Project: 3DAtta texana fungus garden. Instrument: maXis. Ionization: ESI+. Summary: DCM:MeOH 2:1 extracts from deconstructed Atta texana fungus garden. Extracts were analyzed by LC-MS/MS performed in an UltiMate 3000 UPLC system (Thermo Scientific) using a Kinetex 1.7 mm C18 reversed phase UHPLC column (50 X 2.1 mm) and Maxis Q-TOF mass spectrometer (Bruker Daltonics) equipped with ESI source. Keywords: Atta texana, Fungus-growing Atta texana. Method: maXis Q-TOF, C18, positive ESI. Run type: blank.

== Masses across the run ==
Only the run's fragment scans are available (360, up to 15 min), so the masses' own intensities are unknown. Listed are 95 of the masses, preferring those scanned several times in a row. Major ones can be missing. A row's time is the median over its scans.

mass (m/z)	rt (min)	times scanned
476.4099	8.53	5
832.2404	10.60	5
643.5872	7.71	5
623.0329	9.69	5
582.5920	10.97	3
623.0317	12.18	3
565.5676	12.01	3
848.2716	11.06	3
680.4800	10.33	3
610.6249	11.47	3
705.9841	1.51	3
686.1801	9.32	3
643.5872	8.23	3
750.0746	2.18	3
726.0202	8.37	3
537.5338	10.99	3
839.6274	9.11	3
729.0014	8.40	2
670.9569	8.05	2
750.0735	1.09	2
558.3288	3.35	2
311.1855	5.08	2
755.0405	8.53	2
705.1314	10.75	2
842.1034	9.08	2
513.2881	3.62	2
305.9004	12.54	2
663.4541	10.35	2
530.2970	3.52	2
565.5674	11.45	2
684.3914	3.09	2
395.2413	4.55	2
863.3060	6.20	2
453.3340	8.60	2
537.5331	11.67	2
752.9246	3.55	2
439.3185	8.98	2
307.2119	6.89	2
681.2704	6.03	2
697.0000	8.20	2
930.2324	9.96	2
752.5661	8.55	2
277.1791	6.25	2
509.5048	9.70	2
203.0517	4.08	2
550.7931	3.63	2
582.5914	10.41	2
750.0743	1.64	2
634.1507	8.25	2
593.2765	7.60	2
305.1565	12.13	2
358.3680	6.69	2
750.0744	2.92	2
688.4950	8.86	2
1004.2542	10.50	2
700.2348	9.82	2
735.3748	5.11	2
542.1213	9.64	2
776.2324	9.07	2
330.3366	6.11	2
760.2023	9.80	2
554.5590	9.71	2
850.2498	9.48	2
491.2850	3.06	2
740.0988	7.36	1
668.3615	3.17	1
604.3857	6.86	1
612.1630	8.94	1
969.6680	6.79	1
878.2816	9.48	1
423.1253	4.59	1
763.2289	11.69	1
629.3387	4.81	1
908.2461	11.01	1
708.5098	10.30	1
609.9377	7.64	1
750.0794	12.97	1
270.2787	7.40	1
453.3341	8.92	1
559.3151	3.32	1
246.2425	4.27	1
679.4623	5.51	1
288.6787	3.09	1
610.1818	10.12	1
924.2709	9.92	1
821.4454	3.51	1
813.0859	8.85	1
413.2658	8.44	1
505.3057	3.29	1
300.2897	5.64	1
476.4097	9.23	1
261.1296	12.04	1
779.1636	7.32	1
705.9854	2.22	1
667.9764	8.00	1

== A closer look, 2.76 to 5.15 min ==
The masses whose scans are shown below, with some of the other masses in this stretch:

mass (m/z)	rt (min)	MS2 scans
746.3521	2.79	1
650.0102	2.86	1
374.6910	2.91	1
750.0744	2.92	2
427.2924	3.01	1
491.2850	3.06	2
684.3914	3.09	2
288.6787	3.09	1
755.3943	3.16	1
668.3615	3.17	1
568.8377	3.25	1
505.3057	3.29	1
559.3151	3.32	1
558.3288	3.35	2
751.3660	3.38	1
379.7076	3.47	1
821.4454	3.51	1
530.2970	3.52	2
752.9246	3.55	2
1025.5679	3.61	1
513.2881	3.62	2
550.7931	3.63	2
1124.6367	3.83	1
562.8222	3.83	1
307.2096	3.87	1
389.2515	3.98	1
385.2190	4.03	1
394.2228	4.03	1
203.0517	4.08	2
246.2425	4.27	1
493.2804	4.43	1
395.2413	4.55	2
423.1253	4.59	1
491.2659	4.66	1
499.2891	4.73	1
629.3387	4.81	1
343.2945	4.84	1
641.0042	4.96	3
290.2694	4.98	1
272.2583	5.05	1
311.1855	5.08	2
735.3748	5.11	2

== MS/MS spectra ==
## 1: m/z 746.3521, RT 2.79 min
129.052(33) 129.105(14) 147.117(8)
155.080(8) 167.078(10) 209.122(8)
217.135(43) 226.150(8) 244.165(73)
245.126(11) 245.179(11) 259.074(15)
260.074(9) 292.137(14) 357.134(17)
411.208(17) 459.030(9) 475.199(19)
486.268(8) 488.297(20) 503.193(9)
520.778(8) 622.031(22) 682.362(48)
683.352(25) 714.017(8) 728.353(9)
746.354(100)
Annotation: Ion C35H52N7O9S+, likely [M+H]+ of C35H51N7O9S; structure open. Class: Polypeptides. A better scan would help confirm this.
Peak assignments:
  746.354 precursor
  683.352 C35H49N5O9+•
  245.179 C11H25N4S+
  244.165 C11H22N3O3+
  155.080 C7H11N2O2+
  147.117 C11H15+
Possible structures for C35H51N7O9S [M+H]+ (probability):
  CS(=O)CCC(NC(=O)C1CCC(=O)N1)C(=O)N1CCCC1C(=O)NC(Cc1ccccc1)C(=O)N1CCCC1C(=O)NC(CCCCN)C(=O)O (in silico): 0.16
  other: 0.84

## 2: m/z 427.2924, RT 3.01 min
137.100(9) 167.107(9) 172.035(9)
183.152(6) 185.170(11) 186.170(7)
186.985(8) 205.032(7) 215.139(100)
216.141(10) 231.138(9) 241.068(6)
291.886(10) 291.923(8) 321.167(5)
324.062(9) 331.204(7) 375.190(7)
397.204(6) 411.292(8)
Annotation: Best ion formula, uncertain: C21H39N4O5+.
Peak assignments:
  231.138 C15H19O2+
  215.139 C10H19N2O3+
  172.035 C5H6N3O4+
  167.107 C10H15O2+
Possible structures for C21H38N4O5 [M+H]+ (probability):
  CC(C)CC(NC(=O)C(N)C(C)C)C(=O)N1CCCC1C(=O)NC(C(=O)O)C(C)C: 0.09
  CCC(C)C(N)C(=O)NC(C(=O)N1CCCC1C(=O)NC(C(=O)O)C(C)C)C(C)C (in silico): 0.05
  CCC(C)C(NC(=O)C(N)C(C)C)C(=O)N1CCCC1C(=O)NC(C(=O)O)C(C)C (in silico): 0.03
  other: 0.83

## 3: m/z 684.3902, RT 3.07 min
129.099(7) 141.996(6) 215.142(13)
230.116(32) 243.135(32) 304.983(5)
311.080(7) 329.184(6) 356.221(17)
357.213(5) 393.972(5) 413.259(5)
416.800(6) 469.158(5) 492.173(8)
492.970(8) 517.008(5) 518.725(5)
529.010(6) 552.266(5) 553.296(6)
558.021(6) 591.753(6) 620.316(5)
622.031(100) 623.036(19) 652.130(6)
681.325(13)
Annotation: Ion formula C31H54N7O10+; adduct and structure open. A better scan would help confirm this. Much of the strong signal is not assigned to this ion.

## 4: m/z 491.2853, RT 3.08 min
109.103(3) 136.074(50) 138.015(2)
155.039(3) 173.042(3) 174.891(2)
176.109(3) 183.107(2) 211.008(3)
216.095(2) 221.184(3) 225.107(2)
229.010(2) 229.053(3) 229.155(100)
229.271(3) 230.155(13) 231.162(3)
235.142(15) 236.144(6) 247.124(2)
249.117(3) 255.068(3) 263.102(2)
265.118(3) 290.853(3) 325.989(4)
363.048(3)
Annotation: Ion C25H39N4O6+, likely [M+H]+ of C25H38N4O6; structure open. Class: Carboxylic acids and derivatives.
Peak assignments:
  229.155 C11H21N2O3+
Possible structures for C25H38N4O6 [M+H]+ (probability):
  tyrosyl-l-valyl-l-prolyl-l-leucine, CC(C)CC(NC(=O)C1CCCN1C(=O)C(NC(=O)C(N)Cc1ccc(O)cc1)C(C)C)C(=O)O: 0.46
  CCC(C)C(NC(=O)C1CCCN1C(=O)C(NC(=O)C(N)Cc1ccc(O)cc1)C(C)C)C(=O)O (in silico): 0.09
  other: 0.45

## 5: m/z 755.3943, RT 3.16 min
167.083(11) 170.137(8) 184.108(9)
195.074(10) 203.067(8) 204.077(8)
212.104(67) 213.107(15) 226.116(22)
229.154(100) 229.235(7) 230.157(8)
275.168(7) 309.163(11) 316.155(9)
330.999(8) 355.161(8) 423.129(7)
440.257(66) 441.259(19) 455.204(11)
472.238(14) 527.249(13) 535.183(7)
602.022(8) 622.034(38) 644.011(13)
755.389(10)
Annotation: Ion C33H55N8O12+, likely [M+H]+ of C33H54N8O12; structure open. A better scan would help confirm this.
Peak assignments:
  755.389 precursor
  535.183 C26H31O12+
  527.249 C26H39O11+
  423.129 C20H23O10+
  229.154 C11H21N2O3+
  204.077 C10H10N3O2+
  184.108 C8H14N3O2+

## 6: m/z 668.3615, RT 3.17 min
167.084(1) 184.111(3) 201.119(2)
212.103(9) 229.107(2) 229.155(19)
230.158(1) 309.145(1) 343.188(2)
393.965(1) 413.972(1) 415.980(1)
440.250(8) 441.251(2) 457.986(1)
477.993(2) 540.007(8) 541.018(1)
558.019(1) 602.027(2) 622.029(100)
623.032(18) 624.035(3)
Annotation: Ion C30H50N7O10+, likely [M+H]+ of C30H49N7O10; structure open. Much of the strong signal is not assigned to this ion.

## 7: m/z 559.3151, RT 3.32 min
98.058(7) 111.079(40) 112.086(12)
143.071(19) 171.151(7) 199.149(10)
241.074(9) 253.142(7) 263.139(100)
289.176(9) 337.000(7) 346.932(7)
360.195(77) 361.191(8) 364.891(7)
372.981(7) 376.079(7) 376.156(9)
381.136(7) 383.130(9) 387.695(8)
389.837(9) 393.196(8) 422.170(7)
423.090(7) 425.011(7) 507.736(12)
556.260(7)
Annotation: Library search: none. No formula scored well. By mass alone: 143.071 C7H11O3+, 112.086 C5H10N3+.

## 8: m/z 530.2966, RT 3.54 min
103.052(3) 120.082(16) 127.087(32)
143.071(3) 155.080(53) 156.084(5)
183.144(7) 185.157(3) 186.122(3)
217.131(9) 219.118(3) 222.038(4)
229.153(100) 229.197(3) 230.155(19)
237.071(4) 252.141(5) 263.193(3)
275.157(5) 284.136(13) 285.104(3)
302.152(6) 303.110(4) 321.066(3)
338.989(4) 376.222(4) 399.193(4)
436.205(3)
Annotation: Ion C27H40N5O6+, likely [M+H]+ of C27H39N5O6; structure open. Class: Polypeptides.
Peak assignments:
  376.222 C20H30N3O4+
  155.080 C5H9N5O+•
  127.087 C6H11N2O+
Possible structures for C27H39N5O6 [M+H]+ (probability):
  CCC(C)C(NC(=O)C1CCCN1C(=O)C(Cc1ccccc1)NC(=O)C1CCCN1C(=O)CN)C(=O)O: 0.49
  CC(C)CC(NC(=O)C1CCCN1C(=O)C(Cc1ccccc1)NC(=O)C1CCCN1C(=O)CN)C(=O)O: 0.21
  other: 0.30

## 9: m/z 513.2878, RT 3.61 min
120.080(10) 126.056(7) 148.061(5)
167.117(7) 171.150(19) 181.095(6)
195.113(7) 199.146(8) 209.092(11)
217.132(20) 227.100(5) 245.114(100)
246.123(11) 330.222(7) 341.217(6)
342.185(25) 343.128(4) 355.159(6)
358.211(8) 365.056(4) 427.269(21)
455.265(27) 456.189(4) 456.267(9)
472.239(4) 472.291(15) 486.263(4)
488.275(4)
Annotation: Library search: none. No formula scored well. By mass alone: 171.150 C9H19N2O+, 126.056 C6H8NO2+.

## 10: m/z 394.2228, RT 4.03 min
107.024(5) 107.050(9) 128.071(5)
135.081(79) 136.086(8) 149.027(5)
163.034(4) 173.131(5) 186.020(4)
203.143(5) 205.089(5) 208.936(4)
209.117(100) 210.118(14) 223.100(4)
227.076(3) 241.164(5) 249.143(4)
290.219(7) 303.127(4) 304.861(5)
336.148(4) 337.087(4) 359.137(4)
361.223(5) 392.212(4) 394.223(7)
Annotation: Likely Bisphenol A bis(2,3-dihydroxypropyl) ether, CC(C)(c1ccc(OCC(O)CO)cc1)c1ccc(OCC(O)CO)cc1 (C21H28O6, [M+NH4]+). Class: Benzene and substituted derivatives.
Peak assignments:
  394.223 precursor
  209.117 C12H17O3+ (*C(C)(C)c1ccc(OCC(O)CO)cc1)
  203.143 C14H19O+
  173.131 C13H17+
  135.081 C9H11O+
Possible structures for C21H28O6 [M+NH4]+ (probability):
  Bisphenol A bis(2,3-dihydroxypropyl) ether, CC(C)(c1ccc(OCC(O)CO)cc1)c1ccc(OCC(O)CO)cc1: 0.86
  other: 0.14

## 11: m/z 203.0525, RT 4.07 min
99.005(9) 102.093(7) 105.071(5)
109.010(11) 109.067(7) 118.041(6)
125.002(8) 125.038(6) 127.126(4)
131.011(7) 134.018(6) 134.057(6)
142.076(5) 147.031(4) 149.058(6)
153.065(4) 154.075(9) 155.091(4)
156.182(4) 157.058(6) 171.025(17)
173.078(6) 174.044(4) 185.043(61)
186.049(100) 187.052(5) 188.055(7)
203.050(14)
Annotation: Best ion formula, uncertain: C12H11OS+. The call may need more than this one scan.
Peak assignments:
  203.050 precursor
  186.049 C12H10S+•
  171.025 C11H7S+
  109.010 C6H5S+
Possible structures for C12H10OS [M+H]+ (probability):
  Diphenylsulfoxide, [O-][S+](c1ccccc1)c1ccccc1: 0.44
  other: 0.56

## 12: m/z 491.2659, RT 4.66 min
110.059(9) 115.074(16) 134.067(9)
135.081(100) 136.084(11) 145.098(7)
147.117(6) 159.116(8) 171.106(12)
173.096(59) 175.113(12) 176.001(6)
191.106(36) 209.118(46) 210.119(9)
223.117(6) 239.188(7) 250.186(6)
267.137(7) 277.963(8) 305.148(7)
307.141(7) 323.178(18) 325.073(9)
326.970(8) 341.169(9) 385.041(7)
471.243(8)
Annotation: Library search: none. No formula scored well. By mass alone: 159.116 C12H15+, 147.117 C11H15+, 135.081 C9H11O+.

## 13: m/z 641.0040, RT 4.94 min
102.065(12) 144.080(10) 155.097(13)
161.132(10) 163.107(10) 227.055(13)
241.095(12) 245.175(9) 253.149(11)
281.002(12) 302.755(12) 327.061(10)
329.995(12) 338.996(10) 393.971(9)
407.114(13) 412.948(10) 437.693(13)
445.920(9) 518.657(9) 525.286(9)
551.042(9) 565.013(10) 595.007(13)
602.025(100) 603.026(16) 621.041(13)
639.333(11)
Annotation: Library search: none. No formula scored well. By mass alone: 163.107 C6H15N2O3+, 161.132 C12H17+, 144.080 C10H10N+, 102.065 C3H8N3O+.

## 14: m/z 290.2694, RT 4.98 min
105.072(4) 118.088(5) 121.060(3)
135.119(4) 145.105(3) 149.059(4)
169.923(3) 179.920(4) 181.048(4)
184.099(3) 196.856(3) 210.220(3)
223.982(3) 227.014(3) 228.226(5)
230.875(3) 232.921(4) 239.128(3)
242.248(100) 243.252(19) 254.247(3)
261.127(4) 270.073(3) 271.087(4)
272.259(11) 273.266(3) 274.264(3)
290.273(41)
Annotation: Best ion formula, uncertain: C16H36NO3+. The call may need more than this one scan.
Peak assignments:
  272.259 C16H34NO2+
  242.248 C15H32NO+
Possible structures for C16H35NO3 [M+H]+ (probability):
  N,N-bis(2-hydroxyethyl)dodecan-1-amine oxide, CCCCCCCCCCCC[N+]([O-])(CCO)CCO: 0.41
  other: 0.59

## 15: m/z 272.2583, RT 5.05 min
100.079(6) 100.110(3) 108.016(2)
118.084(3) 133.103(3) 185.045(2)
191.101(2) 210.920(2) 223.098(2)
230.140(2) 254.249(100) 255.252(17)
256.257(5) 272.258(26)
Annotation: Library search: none. Ranked ion formulas (unconfirmed): C16H34NO2+, score 0.86. The first would be C16H33NO2 as [M+H]+. Neutral losses: H2O to 254.249.

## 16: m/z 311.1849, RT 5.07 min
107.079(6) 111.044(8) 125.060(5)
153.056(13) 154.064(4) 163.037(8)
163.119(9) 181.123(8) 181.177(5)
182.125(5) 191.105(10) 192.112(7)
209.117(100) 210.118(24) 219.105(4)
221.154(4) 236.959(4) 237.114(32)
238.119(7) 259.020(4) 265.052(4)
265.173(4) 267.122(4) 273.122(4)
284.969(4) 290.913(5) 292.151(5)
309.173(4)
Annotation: Best ion formula, uncertain: C17H27O5+. The call may need more than this one scan.
Peak assignments:
  209.117 C12H17O3+
  191.105 C12H15O2+
  181.123 C11H17O2+
  125.060 C7H9O2+
  111.044 C6H7O2+

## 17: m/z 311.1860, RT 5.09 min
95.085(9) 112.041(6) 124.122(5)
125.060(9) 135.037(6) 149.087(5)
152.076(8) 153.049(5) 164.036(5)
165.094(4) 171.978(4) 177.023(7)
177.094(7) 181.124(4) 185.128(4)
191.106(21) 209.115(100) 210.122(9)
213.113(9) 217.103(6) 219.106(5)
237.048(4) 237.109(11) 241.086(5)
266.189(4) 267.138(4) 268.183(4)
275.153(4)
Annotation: Best ion formula, uncertain: C17H27O5+. The call may need more than this one scan. Much of the strong signal is not assigned to this ion.

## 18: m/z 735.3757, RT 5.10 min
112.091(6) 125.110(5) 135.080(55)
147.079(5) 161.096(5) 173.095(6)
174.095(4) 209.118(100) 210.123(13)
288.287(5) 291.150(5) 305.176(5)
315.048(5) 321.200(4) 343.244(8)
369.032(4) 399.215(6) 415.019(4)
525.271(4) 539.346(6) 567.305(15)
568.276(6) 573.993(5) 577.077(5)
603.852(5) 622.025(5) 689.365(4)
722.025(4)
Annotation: Best ion formula, uncertain: C42H55O11+. A better scan would help confirm this.
Peak assignments:
  689.365 C41H53O9+
  525.271 C27H41O10+
  399.215 C24H31O5+
  315.048 C16H11O7+
  305.176 C18H25O4+
  209.118 C12H17O3+
  173.095 C12H13O+
  161.096 C11H13O+
  135.080 C9H11O+
Possible structures for C42H54O11 [M+H]+ (probability):
  CC(C)(c1ccc(OCC(O)CO)cc1)c1ccc(OCC(O)COC(CO)COc2ccc(C(C)(C)c3ccc(OCC(O)CO)cc3)cc2)cc1: 0.10
  other: 0.90

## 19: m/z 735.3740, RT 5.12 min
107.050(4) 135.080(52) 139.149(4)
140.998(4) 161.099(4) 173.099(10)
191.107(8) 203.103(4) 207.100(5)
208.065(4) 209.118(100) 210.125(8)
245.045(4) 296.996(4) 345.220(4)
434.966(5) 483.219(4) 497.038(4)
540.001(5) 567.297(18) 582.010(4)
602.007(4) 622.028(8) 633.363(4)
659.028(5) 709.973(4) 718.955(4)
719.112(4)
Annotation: Best ion formula, uncertain: C42H55O11+.
Peak assignments:
  567.297 C33H43O8+
  483.219 C24H35O10+
  345.220 C25H29O+
  209.118 C12H17O3+
  207.100 C12H15O3+
  191.107 C12H15O2+
  139.149 C10H19+
  135.080 C9H11O+
Possible structures for C42H54O11 [M+H]+ (probability):
  CC(C)(c1ccc(OCC(O)CO)cc1)c1ccc(OCC(O)COC(CO)COc2ccc(C(C)(C)c3ccc(OCC(O)CO)cc3)cc2)cc1: 0.14
  other: 0.86

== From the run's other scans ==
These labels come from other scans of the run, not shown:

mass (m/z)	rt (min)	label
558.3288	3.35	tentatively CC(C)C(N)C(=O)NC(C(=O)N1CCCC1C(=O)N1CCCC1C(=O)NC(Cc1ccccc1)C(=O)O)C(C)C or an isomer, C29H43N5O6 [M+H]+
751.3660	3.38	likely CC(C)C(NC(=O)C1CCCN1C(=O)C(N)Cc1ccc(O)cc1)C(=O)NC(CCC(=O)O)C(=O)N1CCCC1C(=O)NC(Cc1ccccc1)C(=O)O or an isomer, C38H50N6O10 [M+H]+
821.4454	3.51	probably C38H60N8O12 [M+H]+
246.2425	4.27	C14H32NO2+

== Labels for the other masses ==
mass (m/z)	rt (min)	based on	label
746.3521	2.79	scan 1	probably C35H51N7O9S [M+H]+
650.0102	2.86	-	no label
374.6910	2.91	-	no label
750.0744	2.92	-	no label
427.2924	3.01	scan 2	tentatively C21H39N4O5+
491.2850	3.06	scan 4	probably C25H38N4O6 [M+H]+
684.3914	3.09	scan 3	probably C31H54N7O10+ (the spectrum may be mixed)
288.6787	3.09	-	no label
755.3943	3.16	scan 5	probably C33H54N8O12 [M+H]+
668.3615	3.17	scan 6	probably C30H49N7O10 [M+H]+ (the spectrum may be mixed)
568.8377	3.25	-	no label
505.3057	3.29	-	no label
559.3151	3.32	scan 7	no label
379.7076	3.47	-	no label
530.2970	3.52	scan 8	probably C27H39N5O6 [M+H]+
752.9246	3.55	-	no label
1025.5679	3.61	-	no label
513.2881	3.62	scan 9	no label
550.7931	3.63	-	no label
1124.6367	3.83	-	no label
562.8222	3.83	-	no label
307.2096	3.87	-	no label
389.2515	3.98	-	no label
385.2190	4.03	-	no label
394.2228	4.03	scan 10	likely Bisphenol A bis(2,3-dihydroxypropyl) ether, C21H28O6 [M+NH4]+, usually a lab contaminant
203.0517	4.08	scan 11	tentatively C12H11OS+
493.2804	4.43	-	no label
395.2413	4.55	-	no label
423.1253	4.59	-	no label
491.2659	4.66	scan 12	no label
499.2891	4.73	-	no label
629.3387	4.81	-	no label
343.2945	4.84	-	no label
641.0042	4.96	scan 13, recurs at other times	no label (perhaps background, or a peak's tail)
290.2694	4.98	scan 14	tentatively C16H36NO3+
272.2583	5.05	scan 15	no label
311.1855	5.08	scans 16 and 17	tentatively C17H27O5+
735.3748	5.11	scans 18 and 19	tentatively C42H55O11+